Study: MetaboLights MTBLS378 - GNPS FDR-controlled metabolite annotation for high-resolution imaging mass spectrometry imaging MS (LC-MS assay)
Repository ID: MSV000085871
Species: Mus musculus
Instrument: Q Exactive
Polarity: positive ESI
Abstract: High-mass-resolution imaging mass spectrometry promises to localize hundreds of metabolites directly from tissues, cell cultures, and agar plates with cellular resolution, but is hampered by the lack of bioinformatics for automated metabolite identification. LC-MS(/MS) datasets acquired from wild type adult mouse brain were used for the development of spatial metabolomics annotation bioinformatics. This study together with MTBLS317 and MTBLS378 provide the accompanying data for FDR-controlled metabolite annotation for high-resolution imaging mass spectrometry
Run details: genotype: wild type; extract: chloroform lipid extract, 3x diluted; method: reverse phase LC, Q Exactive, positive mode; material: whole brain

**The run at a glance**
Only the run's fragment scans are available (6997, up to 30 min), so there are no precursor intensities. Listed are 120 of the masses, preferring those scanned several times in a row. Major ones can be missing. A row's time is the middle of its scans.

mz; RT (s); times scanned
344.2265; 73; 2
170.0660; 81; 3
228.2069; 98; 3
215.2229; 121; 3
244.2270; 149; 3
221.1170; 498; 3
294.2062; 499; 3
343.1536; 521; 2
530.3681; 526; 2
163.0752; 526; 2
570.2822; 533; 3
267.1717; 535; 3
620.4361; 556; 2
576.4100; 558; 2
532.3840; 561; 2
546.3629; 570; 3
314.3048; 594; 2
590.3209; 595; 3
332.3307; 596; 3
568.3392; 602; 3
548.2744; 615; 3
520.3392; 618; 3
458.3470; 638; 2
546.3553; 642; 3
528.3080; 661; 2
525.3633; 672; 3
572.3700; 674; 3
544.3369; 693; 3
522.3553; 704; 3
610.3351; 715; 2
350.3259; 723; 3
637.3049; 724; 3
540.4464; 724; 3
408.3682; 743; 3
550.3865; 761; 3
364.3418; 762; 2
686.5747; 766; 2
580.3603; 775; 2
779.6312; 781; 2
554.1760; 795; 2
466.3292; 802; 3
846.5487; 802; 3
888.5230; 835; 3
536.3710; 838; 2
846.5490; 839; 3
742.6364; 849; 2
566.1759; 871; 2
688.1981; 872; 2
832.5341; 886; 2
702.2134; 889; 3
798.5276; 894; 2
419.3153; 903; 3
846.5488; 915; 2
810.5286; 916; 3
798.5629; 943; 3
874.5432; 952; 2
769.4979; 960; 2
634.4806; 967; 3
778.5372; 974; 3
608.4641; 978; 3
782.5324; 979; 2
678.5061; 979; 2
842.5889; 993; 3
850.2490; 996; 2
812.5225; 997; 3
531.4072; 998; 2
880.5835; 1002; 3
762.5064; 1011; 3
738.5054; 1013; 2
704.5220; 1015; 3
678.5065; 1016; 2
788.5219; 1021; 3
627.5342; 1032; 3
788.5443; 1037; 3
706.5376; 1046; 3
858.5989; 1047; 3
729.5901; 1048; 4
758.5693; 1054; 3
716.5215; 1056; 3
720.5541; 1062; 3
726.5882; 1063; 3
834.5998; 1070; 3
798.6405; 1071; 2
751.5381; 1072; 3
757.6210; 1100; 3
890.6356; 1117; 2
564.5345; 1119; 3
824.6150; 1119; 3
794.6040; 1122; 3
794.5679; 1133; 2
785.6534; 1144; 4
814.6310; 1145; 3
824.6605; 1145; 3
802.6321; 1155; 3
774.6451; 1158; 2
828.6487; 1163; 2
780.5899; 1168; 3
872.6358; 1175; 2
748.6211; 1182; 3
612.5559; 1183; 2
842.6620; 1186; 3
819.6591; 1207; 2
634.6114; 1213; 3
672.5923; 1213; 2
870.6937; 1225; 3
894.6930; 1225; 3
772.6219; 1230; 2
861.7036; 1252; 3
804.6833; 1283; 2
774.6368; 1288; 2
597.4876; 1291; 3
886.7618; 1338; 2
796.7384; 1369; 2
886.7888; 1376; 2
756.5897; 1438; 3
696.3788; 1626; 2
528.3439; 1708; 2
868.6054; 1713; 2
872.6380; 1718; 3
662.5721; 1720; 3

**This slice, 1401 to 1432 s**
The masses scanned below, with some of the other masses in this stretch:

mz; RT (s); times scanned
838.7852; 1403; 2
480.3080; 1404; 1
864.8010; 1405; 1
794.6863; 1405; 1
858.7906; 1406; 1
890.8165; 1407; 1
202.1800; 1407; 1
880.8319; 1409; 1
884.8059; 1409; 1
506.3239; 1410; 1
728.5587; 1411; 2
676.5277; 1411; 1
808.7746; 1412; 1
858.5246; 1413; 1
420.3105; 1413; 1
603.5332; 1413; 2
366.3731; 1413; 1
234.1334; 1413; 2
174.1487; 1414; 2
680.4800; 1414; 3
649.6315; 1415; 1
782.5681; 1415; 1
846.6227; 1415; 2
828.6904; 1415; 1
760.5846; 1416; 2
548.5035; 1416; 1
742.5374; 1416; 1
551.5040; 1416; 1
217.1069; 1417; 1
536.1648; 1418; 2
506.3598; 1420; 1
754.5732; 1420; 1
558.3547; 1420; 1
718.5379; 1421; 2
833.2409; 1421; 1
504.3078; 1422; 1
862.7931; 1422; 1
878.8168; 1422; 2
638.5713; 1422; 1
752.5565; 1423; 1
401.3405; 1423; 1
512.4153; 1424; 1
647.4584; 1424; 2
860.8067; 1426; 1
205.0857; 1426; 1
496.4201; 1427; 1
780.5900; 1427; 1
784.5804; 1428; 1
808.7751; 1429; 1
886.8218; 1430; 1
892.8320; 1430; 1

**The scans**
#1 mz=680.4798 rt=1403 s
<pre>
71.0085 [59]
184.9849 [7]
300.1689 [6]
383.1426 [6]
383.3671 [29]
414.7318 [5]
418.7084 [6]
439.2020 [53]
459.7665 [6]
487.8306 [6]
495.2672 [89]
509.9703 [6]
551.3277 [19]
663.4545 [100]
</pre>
Best ion formula, uncertain: C42H67NO4P+. This ion alone may not settle the call. Estimated probability 0.81.
Annotated peaks:
- 383.1426: C22H24O4P+
- 495.2672: C30H40O4P+ loss of C12H27N
- 663.4545: C42H64O4P+ loss of NH3

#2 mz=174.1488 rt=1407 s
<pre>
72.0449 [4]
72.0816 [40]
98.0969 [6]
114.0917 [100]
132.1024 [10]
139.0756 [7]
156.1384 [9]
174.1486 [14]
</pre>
C9H20NO2+; most likely C9H19NO2 as [M+H]+. No structure assigned. Estimated probability 0.98.
Candidates for C9H19NO2 [M+H]+, with the chance of each:
- 14% CC(=O)CC(C)NC(C)(C)CO (in silico)
- 86% none of these
Annotated peaks:
- 72.0449: C3H6NO+ loss of C6H14O
- 72.0816: C4H10N+ loss of C5H10O2
- 98.0969: C6H12N+ loss of C3H8O2
- 114.0917: C6H12NO+ loss of C3H8O
- 132.1024: C6H14NO2+ loss of C3H6
- 156.1384: C9H18NO+ loss of H2O
- 174.1486: C9H20NO2+ (precursor)

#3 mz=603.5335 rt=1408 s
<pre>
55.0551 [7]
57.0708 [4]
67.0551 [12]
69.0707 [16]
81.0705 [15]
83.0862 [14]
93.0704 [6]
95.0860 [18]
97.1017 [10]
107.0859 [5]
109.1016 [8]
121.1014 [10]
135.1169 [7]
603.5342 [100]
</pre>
C39H71O4+; most likely C39H72O5 as [M+H-H2O]+. No structure assigned. Estimated probability 0.95.
Annotated peaks:
- 55.0551: C4H7+
- 57.0708: C4H9+
- 67.0551: C5H7+
- 69.0707: C5H9+
- 81.0705: C6H9+
- 83.0862: C6H11+
- 93.0704: C7H9+
- 95.0860: C7H11+
- 97.1017: C7H13+
- 107.0859: C8H11+
- 109.1016: C8H13+
- 121.1014: C9H13+
- 135.1169: C10H15+
- 603.5342: C39H71O4+ (precursor)

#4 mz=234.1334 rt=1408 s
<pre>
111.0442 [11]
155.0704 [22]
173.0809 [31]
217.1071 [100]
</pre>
The ion is C10H20NO5+. Estimated probability 1.00.
Annotated peaks:
- 111.0442: C6H7O2+
- 155.0704: C8H11O3+
- 173.0809: C8H13O4+ loss of C2H7NO
- 217.1071: C10H17O5+ loss of NH3

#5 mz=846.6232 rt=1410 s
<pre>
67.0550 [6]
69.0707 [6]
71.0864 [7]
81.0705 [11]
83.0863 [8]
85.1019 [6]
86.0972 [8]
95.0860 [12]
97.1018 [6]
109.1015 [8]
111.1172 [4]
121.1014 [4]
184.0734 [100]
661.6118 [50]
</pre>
phosphatidylserine; PS 40:1; C46H88NO10P; [M+H]+.
Annotated peaks:
- 67.0550: C5H7+
- 69.0707: C5H9+
- 71.0864: C5H11+
- 81.0705: C6H9+
- 83.0863: C6H11+
- 85.1019: C6H13+
- 95.0860: C7H11+
- 97.1018: C7H13+
- 109.1015: C8H13+
- 111.1172: C8H15+
- 121.1014: C9H13+

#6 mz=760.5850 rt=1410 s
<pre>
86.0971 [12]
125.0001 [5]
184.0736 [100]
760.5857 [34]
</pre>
PC 34:1, C42H82NO8P, [M+H]+; phosphatidylcholine by its class-specific fragments.
Annotated peaks:
- 86.0971: C5H12N+
- 125.0001: C2H6O4P+
- 760.5857: C42H83NO8P+ (precursor)

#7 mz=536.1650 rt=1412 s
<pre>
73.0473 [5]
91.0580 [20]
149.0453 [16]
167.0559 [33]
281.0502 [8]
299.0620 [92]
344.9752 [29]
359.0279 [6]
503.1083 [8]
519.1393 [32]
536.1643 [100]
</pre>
Reads as siloxane background ion. Estimated probability 0.95.

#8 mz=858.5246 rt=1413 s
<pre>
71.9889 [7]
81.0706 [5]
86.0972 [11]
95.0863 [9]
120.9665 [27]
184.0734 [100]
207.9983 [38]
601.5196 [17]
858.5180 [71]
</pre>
Fragments with one fitting formula: 95.0863 C7H11+, 86.0972 C5H12N+.

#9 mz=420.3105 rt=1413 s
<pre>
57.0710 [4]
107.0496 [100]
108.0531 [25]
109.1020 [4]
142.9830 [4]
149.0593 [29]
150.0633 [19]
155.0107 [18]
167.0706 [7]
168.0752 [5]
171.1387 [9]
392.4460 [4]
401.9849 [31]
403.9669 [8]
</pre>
Fragments with one fitting formula: 171.1387 C10H19O2+, 107.0496 C7H7O+.

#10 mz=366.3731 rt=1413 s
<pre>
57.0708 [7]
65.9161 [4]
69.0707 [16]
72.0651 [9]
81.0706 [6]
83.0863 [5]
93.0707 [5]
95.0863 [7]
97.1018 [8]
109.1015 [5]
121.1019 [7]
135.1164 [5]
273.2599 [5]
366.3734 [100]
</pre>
Best ion formula, uncertain: C24H48NO+. Estimated probability 0.79.
Annotated peaks:
- 57.0708: C4H9+
- 69.0707: C5H9+
- 81.0706: C6H9+
- 83.0863: C6H11+
- 93.0707: C7H9+
- 95.0863: C7H11+
- 97.1018: C7H13+
- 109.1015: C8H13+
- 121.1019: C9H13+
- 135.1164: C10H15+
- 366.3734: C24H48NO+ (precursor)

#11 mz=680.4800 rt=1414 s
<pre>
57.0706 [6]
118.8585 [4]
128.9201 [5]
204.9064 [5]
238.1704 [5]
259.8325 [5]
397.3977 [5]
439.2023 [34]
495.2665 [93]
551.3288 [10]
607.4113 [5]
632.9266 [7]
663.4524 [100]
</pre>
Best ion formula, uncertain: C42H67NO4P+. This ion alone may not settle the call.

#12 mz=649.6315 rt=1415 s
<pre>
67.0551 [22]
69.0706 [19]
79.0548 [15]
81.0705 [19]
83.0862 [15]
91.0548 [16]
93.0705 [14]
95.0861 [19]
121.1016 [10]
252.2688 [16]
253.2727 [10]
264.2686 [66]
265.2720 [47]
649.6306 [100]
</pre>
Fragments with one fitting formula: 121.1016 C9H13+, 95.0861 C7H11+, 93.0705 C7H9+, 91.0548 C7H7+, 83.0862 C6H11+, 81.0705 C6H9+, 79.0548 C6H7+, 69.0706 C5H9+, 67.0551 C5H7+. Possible markers: 91.0548 (benzyl or tropylium).

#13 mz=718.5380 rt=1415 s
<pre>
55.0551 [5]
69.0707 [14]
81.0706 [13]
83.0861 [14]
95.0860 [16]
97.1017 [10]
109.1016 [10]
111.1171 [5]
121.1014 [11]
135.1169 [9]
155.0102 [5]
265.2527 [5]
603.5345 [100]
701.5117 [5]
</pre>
The ion is C39H77NO8P+.

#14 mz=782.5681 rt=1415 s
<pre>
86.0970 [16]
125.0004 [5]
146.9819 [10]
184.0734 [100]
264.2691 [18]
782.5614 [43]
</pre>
The ion is C42H82NNaO8P+. Estimated probability 0.95.
Annotated peaks:
- 86.0970: C5H12N+
- 146.9819: C2H5NaO4P+
- 264.2691: C18H34N+
- 782.5614: C42H82NNaO8P+ (precursor)

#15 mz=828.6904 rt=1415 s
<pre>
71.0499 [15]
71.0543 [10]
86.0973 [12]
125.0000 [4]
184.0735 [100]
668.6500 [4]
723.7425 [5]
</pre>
Fragments with one fitting formula: 86.0973 C5H12N+, 71.0499 C4H7O+.

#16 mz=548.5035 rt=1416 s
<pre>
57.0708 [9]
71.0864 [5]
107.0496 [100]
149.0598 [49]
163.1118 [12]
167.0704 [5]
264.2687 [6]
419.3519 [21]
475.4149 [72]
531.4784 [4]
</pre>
Likely Irganox 1076, CCCCCCCCCCCCCCCCCCOC(=O)CCc1cc(C(C)(C)C)c(O)c(C(C)(C)C)c1 or a close isomer (C35H62O3, [M+NH4]+). Estimated probability 0.72. Class: Fatty Acyls.
Annotated peaks:
- 57.0708: C4H9+
- 71.0864: C5H11+
- 107.0496: C7H7O+
- 149.0598: C9H9O2+
- 163.1118: C11H15O+
- 167.0704: C9H11O3+
- 264.2687: C18H34N+
- 419.3519: C27H47O3+ loss of C8H19N
- 475.4149: C31H55O3+ loss of C4H11N
- 531.4784: C35H63O3+ loss of NH3

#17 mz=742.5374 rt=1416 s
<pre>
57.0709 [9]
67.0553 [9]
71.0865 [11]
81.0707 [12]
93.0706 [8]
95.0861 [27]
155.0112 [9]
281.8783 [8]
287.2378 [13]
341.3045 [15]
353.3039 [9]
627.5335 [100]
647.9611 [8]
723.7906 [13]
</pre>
The ion is C41H77NO8P+.

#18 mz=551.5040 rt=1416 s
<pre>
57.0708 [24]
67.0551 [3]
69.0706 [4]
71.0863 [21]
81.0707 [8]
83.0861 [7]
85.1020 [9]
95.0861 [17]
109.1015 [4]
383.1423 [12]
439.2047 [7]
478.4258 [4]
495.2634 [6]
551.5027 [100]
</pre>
Best ion formula, uncertain: C35H67O4+.
Annotated peaks:
- 57.0708: C4H9+
- 67.0551: C5H7+
- 69.0706: C5H9+
- 71.0863: C5H11+
- 81.0707: C6H9+
- 83.0861: C6H11+
- 85.1020: C6H13+
- 95.0861: C7H11+
- 109.1015: C8H13+
- 551.5027: C35H67O4+ (precursor)

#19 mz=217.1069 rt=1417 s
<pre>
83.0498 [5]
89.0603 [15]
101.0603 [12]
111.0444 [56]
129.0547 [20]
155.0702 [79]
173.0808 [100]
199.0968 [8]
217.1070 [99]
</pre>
The ion is C10H17O5+. Estimated probability 0.99.
Annotated peaks:
- 83.0498: C5H7O+ loss of C5H10O4
- 89.0603: C4H9O2+ loss of C6H8O3
- 101.0603: C5H9O2+ loss of C5H8O3
- 111.0444: C6H7O2+ loss of C4H10O3
- 129.0547: C6H9O3+ loss of C4H8O2
- 155.0702: C8H11O3+ loss of C2H6O2
- 173.0808: C8H13O4+ loss of C2H4O
- 199.0968: C10H15O4+ loss of H2O
- 217.1070: C10H17O5+ (precursor)

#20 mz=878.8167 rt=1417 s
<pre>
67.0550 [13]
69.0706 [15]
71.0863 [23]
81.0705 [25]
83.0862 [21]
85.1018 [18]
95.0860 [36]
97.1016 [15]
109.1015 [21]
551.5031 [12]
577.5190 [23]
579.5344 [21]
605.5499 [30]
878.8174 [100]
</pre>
triacylglycerol; TG 52:1; C55H104O6; [M+NH4]+.
Annotated peaks:
- 67.0550: C5H7+
- 69.0706: C5H9+
- 71.0863: C5H11+
- 81.0705: C6H9+
- 83.0862: C6H11+
- 85.1018: C6H13+
- 95.0860: C7H11+
- 97.1016: C7H13+
- 109.1015: C8H13+
- 577.5190: C37H69O4+
- 878.8174: C55H108NO6+ (precursor)

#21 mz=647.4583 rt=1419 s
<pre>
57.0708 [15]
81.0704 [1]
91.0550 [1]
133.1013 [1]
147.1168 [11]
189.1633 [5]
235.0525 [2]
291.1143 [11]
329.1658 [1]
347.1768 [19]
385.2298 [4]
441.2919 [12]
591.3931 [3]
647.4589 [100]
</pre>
C42H64O3P+; most likely C42H63O3P as [M+H]+. No structure assigned. Estimated probability 0.95. Class: Benzene and substituted derivatives.
Annotated peaks:
- 57.0708: C4H9+
- 81.0704: C6H9+
- 91.0550: C7H7+
- 133.1013: C10H13+
- 147.1168: C11H15+
- 235.0525: C12H12O3P+
- 647.4589: C42H64O3P+ (precursor)

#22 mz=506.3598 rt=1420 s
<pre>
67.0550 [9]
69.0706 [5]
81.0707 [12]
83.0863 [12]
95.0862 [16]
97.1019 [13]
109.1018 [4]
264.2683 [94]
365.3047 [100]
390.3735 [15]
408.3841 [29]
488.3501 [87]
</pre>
The ion is C26H53NO6P+.

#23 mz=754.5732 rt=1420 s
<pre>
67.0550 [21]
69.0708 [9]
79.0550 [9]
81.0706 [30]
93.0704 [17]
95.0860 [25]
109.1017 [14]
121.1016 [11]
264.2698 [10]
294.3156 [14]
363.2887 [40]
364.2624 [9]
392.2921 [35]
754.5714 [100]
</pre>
Fragments with one fitting formula: 121.1016 C9H13+, 109.1017 C8H13+, 95.0860 C7H11+, 93.0704 C7H9+, 81.0706 C6H9+, 79.0550 C6H7+, 69.0708 C5H9+, 67.0550 C5H7+.

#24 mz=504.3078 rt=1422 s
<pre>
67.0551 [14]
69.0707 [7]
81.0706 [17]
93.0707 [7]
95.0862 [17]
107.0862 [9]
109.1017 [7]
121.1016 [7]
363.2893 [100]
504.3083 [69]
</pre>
Level 3: LPE 20:3 | C25H46NO7P | [M+H]+.
Annotated peaks:
- 67.0551: C5H7+
- 69.0707: C5H9+
- 81.0706: C6H9+
- 93.0707: C7H9+
- 95.0862: C7H11+
- 107.0862: C8H11+
- 109.1017: C8H13+
- 121.1016: C9H13+
- 363.2893: C23H39O3+ loss of C2H8NO4P
- 504.3083: C25H47NO7P+ (precursor)

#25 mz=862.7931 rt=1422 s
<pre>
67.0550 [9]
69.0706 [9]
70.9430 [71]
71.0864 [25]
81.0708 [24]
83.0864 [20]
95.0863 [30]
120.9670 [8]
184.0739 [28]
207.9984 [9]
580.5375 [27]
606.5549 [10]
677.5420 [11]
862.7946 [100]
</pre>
Fragments with one fitting formula: 95.0863 C7H11+, 83.0864 C6H11+, 81.0708 C6H9+, 71.0864 C5H11+, 69.0706 C5H9+, 67.0550 C5H7+.

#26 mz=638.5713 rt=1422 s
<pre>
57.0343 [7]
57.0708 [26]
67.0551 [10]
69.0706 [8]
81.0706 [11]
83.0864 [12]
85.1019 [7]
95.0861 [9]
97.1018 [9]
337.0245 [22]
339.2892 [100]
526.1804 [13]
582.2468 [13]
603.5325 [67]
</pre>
The ion is C39H76NO5+.

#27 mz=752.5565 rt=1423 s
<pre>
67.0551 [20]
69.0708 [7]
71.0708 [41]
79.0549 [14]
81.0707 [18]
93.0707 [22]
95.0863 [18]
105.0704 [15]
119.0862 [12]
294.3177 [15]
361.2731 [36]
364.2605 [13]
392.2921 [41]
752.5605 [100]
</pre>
The ion is C41H80NNaO7P+. Estimated probability 0.97. Class: Glycerophospholipids. This ion alone may not settle the call.
Annotated peaks:
- 67.0551: C5H7+
- 69.0708: C5H9+
- 79.0549: C6H7+
- 81.0707: C6H9+
- 93.0707: C7H9+
- 95.0863: C7H11+
- 105.0704: C8H9+
- 119.0862: C9H11+
- 294.3177: C20H40N+
- 361.2731: C21H38NaO3+
- 752.5605: C41H80NNaO7P+ (precursor)

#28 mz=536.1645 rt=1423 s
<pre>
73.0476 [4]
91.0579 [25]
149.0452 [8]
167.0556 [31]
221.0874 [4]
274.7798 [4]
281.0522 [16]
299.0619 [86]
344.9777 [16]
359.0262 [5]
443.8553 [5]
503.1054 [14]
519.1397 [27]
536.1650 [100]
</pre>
Mass differences fit NH3 to 519.1397. Fragments with one fitting formula: 149.0452 C5H9O5+.

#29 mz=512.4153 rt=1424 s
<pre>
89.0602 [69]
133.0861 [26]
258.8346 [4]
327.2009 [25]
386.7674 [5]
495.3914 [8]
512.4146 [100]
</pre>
Mass differences fit NH3 to 495.3914. Fragments with one fitting formula: 89.0602 C4H9O2+. Possible markers: 89.0602 (polyethylene glycol unit).

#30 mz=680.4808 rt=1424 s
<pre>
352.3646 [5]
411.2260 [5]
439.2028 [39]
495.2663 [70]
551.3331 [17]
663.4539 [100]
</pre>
[M+NH4]+ of C42H63O4P, probably Tris(2,4-di-tert-butylphenyl)phosphate, CC(C)(C)c1ccc(OP(=O)(Oc2ccc(C(C)(C)C)cc2C(C)(C)C)Oc2ccc(C(C)(C)C)cc2C(C)(C)C)c(C(C)(C)C)c1. Estimated probability 0.74. Class: Organic phosphoric acids and derivatives.
Candidates for C42H63O4P [M+NH4]+, with the chance of each:
- 74% Tris(2,4-di-tert-butylphenyl)phosphate, CC(C)(C)c1ccc(OP(=O)(Oc2ccc(C(C)(C)C)cc2C(C)(C)C)Oc2ccc(C(C)(C)C)cc2C(C)(C)C)c(C(C)(C)C)c1
- 26% none of these
Annotated peaks:
- 495.2663: C30H40O4P+ loss of C12H27N
- 663.4539: C42H64O4P+ loss of NH3

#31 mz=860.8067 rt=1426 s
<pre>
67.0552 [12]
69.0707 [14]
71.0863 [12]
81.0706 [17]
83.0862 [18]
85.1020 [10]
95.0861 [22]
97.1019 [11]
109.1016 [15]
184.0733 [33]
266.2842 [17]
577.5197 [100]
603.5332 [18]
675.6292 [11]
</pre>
Fragments with one fitting formula: 109.1016 C8H13+, 97.1019 C7H13+, 95.0861 C7H11+, 85.1020 C6H13+, 83.0862 C6H11+, 81.0706 C6H9+, 71.0863 C5H11+, 69.0707 C5H9+.

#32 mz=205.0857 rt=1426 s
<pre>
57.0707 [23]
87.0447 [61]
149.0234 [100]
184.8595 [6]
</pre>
Likely Monobutyl phthalate, CCCCOC(=O)c1ccccc1C(=O)O or a close isomer (C12H14O4, [M+H-H2O]+). Estimated probability 0.80.
Candidates for C12H14O4 [M+H-H2O]+, with the chance of each:
- 47% Monobutyl phthalate, CCCCOC(=O)c1ccccc1C(=O)O
- 53% none of these
Annotated peaks:
- 57.0707: C4H9+ loss of C8H4O3
- 87.0447: C4H7O2+ loss of C8H6O
- 149.0234: C8H5O3+ loss of C4H8

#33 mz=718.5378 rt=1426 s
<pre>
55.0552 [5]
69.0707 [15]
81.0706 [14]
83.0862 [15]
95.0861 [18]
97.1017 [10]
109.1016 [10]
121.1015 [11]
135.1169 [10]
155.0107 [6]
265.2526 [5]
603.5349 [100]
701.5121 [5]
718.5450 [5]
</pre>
The ion is C39H77NO8P+.

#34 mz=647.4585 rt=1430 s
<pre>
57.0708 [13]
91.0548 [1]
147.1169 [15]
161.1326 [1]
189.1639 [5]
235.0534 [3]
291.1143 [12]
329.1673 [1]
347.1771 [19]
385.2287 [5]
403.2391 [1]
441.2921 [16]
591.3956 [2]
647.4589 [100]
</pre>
[M+H]+ of C42H63O3P; a weak lead is Irgafos 168, CC(C)(C)c1ccc(OP(Oc2ccc(C(C)(C)C)cc2C(C)(C)C)Oc2ccc(C(C)(C)C)cc2C(C)(C)C)c(C(C)(C)C)c1 or something close to it. Estimated probability 0.61. Class: Benzene and substituted derivatives.
Candidates for C42H63O3P [M+H]+, with the chance of each:
- 50% Irgafos 168, CC(C)(C)c1ccc(OP(Oc2ccc(C(C)(C)C)cc2C(C)(C)C)Oc2ccc(C(C)(C)C)cc2C(C)(C)C)c(C(C)(C)C)c1
- 4% tris(3,5-ditert-butylphenyl) phosphite, CC(C)(C)c1cc(OP(Oc2cc(C(C)(C)C)cc(C(C)(C)C)c2)Oc2cc(C(C)(C)C)cc(C(C)(C)C)c2)cc(C(C)(C)C)c1
- 46% none of these
Annotated peaks:
- 57.0708: C4H9+
- 91.0548: C7H7+
- 147.1169: C11H15+
- 161.1326: C12H17+
- 189.1639: C14H21+
- 235.0534: C12H12O3P+
- 347.1771: C20H28O3P+
- 647.4589: C42H64O3P+ (precursor)

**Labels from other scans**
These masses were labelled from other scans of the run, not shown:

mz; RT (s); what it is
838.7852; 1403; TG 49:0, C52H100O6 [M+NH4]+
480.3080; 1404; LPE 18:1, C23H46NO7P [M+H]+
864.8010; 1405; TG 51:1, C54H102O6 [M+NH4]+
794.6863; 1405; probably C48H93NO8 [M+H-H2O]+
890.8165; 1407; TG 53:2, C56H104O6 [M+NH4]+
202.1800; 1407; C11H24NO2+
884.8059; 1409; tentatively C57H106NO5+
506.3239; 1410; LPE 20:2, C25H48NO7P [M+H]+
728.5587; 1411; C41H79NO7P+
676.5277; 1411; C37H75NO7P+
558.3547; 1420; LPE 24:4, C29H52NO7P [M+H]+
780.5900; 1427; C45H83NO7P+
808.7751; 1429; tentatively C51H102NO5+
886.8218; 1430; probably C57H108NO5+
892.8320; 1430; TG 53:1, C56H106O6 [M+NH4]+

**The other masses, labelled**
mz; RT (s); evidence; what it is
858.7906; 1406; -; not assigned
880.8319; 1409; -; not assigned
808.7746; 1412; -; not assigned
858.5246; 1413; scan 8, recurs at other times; not assigned (perhaps background, or a peak's tail)
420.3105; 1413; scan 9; not assigned
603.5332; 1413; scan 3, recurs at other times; probably C39H72O5 [M+H-H2O]+ (perhaps background, or a peak's tail)
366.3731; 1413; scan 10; tentatively C24H48NO+
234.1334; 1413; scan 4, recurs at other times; C10H20NO5+ (perhaps background, or a peak's tail)
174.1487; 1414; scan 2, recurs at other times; probably C9H19NO2 [M+H]+ (perhaps background, or a peak's tail)
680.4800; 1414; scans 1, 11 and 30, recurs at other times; likely Tris(2,4-di-tert-butylphenyl)phosphate, C42H63O4P [M+NH4]+, usually a lab contaminant (perhaps background, or a peak's tail)
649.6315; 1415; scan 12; not assigned
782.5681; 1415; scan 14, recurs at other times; C42H82NNaO8P+ (perhaps background, or a peak's tail)
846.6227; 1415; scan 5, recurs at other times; PS 40:1, C46H88NO10P [M+H]+ (perhaps background, or a peak's tail)
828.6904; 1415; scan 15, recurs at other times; not assigned (perhaps background, or a peak's tail)
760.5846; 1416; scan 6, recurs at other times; PC 34:1, C42H82NO8P [M+H]+ (perhaps background, or a peak's tail)
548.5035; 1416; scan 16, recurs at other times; likely Irganox 1076 or an isomer, C35H62O3 [M+NH4]+, usually a lab contaminant (perhaps background, or a peak's tail)
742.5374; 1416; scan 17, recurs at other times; probably C41H77NO8P+ (perhaps background, or a peak's tail)
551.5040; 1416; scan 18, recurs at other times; tentatively C35H67O4+ (perhaps background, or a peak's tail)
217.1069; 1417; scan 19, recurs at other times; C10H17O5+ (perhaps background, or a peak's tail)
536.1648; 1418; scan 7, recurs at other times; probably a siloxane background ion (perhaps background, or a peak's tail)
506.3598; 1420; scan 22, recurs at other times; probably C26H53NO6P+ (perhaps background, or a peak's tail)
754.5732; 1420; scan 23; not assigned
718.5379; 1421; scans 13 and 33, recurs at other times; probably C39H77NO8P+ (perhaps background, or a peak's tail)
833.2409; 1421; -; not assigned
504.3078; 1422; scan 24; LPE 20:3, C25H46NO7P [M+H]+
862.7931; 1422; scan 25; not assigned
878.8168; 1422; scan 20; TG 52:1, C55H104O6 [M+NH4]+
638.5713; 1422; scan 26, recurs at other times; probably C39H76NO5+ (perhaps background, or a peak's tail)
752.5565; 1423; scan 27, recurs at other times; probably C41H80NNaO7P+ (perhaps background, or a peak's tail)
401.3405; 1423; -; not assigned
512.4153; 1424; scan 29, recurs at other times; not assigned (perhaps background, or a peak's tail)
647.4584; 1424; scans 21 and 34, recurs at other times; tentatively Irgafos 168 or an isomer, C42H63O3P [M+H]+, usually a lab contaminant (perhaps background, or a peak's tail)
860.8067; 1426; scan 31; not assigned
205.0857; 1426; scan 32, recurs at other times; likely Monobutyl phthalate or an isomer, C12H14O4 [M+H-H2O]+, usually a lab contaminant (perhaps background, or a peak's tail)
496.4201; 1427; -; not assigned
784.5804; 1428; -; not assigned